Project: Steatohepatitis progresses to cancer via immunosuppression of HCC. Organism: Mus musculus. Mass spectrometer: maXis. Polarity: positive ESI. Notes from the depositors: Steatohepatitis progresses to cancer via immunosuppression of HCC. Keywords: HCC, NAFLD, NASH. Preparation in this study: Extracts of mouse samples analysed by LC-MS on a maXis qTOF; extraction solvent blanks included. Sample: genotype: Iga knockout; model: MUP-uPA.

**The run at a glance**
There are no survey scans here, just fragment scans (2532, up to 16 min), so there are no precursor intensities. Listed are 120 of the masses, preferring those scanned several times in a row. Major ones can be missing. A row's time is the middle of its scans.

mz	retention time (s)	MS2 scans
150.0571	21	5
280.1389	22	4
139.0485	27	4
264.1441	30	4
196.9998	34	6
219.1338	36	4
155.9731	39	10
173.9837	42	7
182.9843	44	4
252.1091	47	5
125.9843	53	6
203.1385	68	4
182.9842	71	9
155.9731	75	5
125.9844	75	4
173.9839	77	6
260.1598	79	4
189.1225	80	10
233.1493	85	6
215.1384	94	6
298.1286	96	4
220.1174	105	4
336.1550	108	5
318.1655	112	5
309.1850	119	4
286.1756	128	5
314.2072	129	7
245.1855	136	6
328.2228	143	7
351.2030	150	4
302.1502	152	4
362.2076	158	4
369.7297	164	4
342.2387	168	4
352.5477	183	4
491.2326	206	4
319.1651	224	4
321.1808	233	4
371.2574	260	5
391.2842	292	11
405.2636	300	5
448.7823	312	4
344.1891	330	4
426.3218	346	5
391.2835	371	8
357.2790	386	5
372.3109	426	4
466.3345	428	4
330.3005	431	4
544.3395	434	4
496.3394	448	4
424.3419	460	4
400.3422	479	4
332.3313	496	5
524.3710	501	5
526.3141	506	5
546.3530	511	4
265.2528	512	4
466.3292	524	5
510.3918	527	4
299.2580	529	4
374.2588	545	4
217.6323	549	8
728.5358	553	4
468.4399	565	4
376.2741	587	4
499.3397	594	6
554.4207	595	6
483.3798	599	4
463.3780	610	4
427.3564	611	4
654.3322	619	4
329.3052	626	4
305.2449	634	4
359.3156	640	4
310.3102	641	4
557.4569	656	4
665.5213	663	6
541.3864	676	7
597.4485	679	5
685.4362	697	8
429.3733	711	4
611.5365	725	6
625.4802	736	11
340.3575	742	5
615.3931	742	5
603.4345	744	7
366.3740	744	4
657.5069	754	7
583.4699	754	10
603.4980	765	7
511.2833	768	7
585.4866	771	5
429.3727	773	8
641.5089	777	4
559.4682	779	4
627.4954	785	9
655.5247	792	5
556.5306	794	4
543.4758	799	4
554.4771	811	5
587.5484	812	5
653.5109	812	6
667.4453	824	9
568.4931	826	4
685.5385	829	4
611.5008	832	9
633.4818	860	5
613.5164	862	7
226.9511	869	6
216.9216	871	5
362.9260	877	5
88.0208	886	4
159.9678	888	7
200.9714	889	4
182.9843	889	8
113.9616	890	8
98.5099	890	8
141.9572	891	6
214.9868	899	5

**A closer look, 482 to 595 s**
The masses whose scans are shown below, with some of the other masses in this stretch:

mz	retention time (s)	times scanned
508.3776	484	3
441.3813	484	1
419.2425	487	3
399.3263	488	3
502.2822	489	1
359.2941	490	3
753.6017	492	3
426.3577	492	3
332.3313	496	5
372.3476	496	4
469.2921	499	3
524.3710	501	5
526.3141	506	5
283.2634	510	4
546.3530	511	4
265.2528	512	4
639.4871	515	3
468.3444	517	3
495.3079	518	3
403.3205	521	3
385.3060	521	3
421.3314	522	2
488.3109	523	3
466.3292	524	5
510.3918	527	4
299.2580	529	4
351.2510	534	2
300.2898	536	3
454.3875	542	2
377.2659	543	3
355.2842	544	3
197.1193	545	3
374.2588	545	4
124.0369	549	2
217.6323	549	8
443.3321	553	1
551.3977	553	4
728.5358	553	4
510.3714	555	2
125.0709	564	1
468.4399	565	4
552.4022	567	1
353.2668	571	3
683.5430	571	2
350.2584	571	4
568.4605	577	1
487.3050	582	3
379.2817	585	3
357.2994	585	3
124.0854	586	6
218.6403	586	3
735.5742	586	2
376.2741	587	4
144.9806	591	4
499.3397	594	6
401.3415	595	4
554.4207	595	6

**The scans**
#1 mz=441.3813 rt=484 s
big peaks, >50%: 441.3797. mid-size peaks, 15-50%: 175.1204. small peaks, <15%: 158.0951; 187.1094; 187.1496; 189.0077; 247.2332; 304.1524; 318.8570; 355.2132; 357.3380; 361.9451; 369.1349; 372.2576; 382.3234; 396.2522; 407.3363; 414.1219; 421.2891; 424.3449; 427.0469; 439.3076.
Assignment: Best ion formula, uncertain: C24H49N4O3+. This scan alone may not settle the call.

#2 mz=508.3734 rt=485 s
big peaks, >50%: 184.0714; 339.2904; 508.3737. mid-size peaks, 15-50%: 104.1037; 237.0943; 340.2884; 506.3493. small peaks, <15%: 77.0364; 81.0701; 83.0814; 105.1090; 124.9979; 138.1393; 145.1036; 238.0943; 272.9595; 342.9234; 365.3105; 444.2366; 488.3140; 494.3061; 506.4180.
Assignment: Best ion formula, uncertain: C26H55NO6P+.

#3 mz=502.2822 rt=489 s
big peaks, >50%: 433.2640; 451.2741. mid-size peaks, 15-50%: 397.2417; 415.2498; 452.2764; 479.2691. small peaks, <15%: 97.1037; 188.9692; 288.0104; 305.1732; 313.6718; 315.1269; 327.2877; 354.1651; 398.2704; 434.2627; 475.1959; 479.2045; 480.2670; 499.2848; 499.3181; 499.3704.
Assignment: Ranked ion formulas (unconfirmed): C25H44NO7S+ 0.28.

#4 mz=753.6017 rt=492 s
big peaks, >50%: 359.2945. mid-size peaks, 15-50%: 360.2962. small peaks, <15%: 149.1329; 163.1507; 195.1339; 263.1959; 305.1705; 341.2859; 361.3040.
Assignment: Composition C48H81O6+; not identified further.
Peak formulas, by exact mass: 149.1329 C11H17+ | 341.2859 C24H37O+ | 359.2945 C24H39O2+

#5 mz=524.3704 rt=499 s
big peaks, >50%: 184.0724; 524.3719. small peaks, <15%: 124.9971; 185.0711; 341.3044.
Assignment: Composition C26H55NO7P+; not identified further. Class: Glycerophospholipids.
Peak formulas, by exact mass: 184.0724 C5H15NO4P+ | 341.3044 C21H41O3+ | 524.3719 precursor

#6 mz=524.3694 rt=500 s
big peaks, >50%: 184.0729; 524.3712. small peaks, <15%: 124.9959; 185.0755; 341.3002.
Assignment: Composition C26H55NO7P+; not identified further. This scan alone may not settle the call.
Peak formulas, by exact mass: 184.0729 C5H15NO4P+ | 524.3712 precursor

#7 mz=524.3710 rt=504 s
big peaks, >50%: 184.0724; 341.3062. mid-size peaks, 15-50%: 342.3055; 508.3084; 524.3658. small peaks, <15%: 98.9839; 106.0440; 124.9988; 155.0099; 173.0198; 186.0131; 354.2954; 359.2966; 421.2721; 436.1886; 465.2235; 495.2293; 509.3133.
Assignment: Composition C26H55NO7P+; not identified further. Class: Glycerophospholipids.
Peak formulas, by exact mass: 98.9839 H4O4P+ | 124.9988 C2H6O4P+ | 155.0099 C3H8O5P+ | 173.0198 C3H10O6P+ | 184.0724 C5H15NO4P+ | 341.3062 C21H41O3+ | 359.2966 C24H39O2+ | 421.2721 C21H42O6P+ | 524.3658 precursor

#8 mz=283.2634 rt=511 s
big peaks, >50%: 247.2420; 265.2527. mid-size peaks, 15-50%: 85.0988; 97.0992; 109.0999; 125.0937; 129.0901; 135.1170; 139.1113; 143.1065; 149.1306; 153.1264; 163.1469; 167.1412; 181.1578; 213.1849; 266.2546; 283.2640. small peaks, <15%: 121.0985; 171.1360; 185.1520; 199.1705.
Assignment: Composition C18H35O2+; not identified further.
Peak formulas, by exact mass: 129.0901 C7H13O2+ | 135.1170 C10H15+ | 139.1113 C9H15O+ | 143.1065 C8H15O2+ | 153.1264 C10H17O+ | 181.1578 C12H21O+ | 213.1849 C13H25O2+ | 247.2420 C18H31+ | 265.2527 C18H33O+ | 283.2640 precursor

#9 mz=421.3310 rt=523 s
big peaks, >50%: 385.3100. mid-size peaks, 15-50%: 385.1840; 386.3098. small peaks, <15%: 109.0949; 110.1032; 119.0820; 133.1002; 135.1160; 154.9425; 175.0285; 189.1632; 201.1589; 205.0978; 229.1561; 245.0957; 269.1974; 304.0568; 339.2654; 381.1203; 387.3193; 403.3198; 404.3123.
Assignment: Composition C26H45O4+; not identified further. Class: Steroids and steroid derivatives.
Peak formulas, by exact mass: 133.1002 C10H13+ | 135.1160 C10H15+ | 189.1632 C14H21+ | 385.3100 C26H41O2+ | 403.3198 C26H43O3+
Structure candidates for C26H44O4 [M+H]+, most likely first: CCOC(=O)CCC(C)C1CCC2C3CCC4CC(O)CCC4(C)C3CC(O)C12C, p=0.10 | Obeticholic acid, CCC1C(O)C2C3CCC(C(C)CCC(=O)O)C3(C)CCC2C2(C)CCC(O)CC12, p=0.08 | COC(=O)CCC(C)C1CCC2C3C(CCC12C)C1(C)CCC(O)CC1CC3(C)O, p=0.07 | CCOC(=O)CCC(C)C1CCC2C3CC(O)C4CC(O)CCC4(C)C3CCC12C, p=0.06 | CCOC(=O)CCC(C)C1CCC2C3C(O)CC4CC(O)CCC4(C)C3CCC12C, p=0.05 | other, p=0.64

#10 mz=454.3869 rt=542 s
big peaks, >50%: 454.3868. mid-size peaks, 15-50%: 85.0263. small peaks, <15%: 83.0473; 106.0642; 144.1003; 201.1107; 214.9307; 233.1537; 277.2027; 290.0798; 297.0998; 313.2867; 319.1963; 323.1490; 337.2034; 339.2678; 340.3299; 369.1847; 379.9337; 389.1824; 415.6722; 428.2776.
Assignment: Best ion formula, uncertain: C27H52NO4+. This scan alone may not settle the call.

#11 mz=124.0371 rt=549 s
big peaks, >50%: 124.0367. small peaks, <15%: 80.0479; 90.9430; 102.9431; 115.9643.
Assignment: Best ion formula, uncertain: C4H7NNaO2+.

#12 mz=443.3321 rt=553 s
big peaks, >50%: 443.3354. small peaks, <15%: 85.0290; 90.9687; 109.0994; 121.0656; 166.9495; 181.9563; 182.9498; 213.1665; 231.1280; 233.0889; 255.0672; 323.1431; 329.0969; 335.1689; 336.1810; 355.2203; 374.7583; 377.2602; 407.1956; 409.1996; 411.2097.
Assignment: Small ions: 121.0656 C8H9O+, 85.0290 C4H5O2+.

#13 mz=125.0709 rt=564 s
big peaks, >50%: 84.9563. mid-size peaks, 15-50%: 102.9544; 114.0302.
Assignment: Best ion formula, uncertain: C6H9N2O+.

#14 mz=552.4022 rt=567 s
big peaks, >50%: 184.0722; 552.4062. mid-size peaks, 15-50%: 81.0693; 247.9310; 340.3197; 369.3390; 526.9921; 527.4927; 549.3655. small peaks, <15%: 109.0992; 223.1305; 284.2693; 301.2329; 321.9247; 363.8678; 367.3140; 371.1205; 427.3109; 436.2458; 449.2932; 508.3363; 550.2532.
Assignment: Tentatively the lipid PC O-20:0 (C28H58NO7P, [M+H]+).

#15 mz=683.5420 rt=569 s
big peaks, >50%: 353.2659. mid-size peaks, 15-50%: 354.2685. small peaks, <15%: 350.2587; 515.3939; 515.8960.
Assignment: Composition C38H76NaO8+; not identified further.

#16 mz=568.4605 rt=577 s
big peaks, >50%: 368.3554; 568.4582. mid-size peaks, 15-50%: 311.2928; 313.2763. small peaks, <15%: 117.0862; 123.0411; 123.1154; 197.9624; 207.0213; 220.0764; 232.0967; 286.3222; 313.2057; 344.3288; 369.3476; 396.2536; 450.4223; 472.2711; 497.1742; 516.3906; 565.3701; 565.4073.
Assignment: Best ion formula, uncertain: C33H62NO6+. This scan alone may not settle the call.

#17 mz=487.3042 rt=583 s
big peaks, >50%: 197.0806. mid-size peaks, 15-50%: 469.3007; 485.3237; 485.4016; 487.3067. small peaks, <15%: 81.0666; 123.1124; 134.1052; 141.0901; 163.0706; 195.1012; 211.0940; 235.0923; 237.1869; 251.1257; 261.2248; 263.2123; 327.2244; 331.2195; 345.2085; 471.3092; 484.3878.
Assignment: Best ion formula, uncertain: C29H43O6+.

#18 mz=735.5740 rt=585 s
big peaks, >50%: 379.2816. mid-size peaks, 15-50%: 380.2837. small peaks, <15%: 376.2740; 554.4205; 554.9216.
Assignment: Composition C42H80NaO8+; not identified further. Class: Glycerolipids.

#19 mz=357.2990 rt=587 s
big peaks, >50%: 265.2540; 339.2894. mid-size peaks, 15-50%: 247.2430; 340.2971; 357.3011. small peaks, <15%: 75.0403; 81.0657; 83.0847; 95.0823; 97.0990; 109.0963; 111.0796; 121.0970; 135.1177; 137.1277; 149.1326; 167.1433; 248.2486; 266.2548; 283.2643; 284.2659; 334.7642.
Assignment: Tentative: MG 18:1 (C21H40O4, [M+H]+).
Peak formulas, by exact mass: 83.0847 C6H11+ | 111.0796 C7H11O+ | 135.1177 C10H15+ | 149.1326 C11H17+ | 167.1433 C11H19O+ | 247.2430 C18H31+ | 265.2540 C18H33O+ | 283.2643 C18H35O2+ | 339.2894 C21H39O3+ | 357.3011 precursor

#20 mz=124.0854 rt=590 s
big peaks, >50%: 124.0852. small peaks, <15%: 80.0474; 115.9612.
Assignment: Reads as inorganic or metal-containing ion. This scan alone may not settle the call.

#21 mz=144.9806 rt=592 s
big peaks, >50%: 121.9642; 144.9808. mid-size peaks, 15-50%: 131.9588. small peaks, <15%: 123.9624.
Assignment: Reads as inorganic or metal-containing ion.

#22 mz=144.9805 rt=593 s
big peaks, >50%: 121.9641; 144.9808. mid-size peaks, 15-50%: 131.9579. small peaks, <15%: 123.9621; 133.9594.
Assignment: Reads as inorganic or metal-containing ion.

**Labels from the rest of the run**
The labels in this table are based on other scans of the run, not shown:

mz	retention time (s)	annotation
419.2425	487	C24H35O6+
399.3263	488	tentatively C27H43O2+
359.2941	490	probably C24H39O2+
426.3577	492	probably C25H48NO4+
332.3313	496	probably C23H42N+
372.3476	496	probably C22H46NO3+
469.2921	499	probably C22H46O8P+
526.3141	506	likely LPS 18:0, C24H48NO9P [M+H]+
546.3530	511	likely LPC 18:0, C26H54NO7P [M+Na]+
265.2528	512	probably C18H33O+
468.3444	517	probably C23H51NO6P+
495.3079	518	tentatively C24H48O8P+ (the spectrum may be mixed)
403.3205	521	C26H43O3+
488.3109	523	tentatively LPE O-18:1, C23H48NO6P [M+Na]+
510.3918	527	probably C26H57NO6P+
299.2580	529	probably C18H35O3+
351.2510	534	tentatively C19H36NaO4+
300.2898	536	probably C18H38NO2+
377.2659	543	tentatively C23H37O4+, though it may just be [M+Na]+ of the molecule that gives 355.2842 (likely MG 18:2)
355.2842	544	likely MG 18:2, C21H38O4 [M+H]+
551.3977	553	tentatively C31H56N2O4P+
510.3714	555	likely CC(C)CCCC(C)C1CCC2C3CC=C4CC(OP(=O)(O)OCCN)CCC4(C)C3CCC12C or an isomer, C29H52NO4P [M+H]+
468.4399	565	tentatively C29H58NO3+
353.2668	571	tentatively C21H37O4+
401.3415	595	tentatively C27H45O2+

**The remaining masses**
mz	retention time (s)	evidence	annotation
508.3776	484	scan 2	tentatively C26H55NO6P+
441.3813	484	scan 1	tentatively C24H49N4O3+
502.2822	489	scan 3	unlabelled
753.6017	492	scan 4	C48H81O6+
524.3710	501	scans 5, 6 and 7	C26H55NO7P+
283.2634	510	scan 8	C18H35O2+
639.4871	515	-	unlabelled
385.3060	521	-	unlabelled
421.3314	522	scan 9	C26H45O4+
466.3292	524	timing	probably [M+H]+ of the molecule that gives 488.3109 (tentatively LPE O-18:1)
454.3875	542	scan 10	tentatively C27H52NO4+
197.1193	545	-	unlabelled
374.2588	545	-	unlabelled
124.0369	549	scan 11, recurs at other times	tentatively C4H7NNaO2+ (perhaps background, or a peak's tail)
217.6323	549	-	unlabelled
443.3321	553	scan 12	unlabelled
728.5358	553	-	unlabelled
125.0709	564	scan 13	tentatively C6H9N2O+
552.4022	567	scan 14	tentatively PC O-20:0, C28H58NO7P [M+H]+
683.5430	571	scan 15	C38H76NaO8+
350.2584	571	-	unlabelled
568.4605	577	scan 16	tentatively C33H62NO6+
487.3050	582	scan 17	tentatively C29H43O6+
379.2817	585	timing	probably [M+Na]+ of the molecule that gives 357.2994 (tentatively MG 18:1 or an isomer)
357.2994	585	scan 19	tentatively MG 18:1 or an isomer, C21H40O4 [M+H]+
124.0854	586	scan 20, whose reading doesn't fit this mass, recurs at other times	unlabelled (perhaps background, or a peak's tail)
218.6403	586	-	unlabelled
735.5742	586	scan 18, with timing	probably [2M+Na]+ of the molecule that gives 357.2994 (tentatively MG 18:1 or an isomer)
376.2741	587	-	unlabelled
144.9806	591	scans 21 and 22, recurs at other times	probably an inorganic or metal-containing ion (perhaps background, or a peak's tail)
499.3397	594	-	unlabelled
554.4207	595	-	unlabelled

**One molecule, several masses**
- At 523 s, 2 masses probably come from one molecule, tentatively LPE O-18:1 (C23H48NO6P): 488.3109 [M+Na]+ and 466.3292 [M+H]+.
- At 585 s, 3 masses probably come from one molecule, tentatively MG 18:1 or an isomer (C21H40O4): 357.2994 [M+H]+, 379.2817 [M+Na]+ and 735.5742 [2M+Na]+.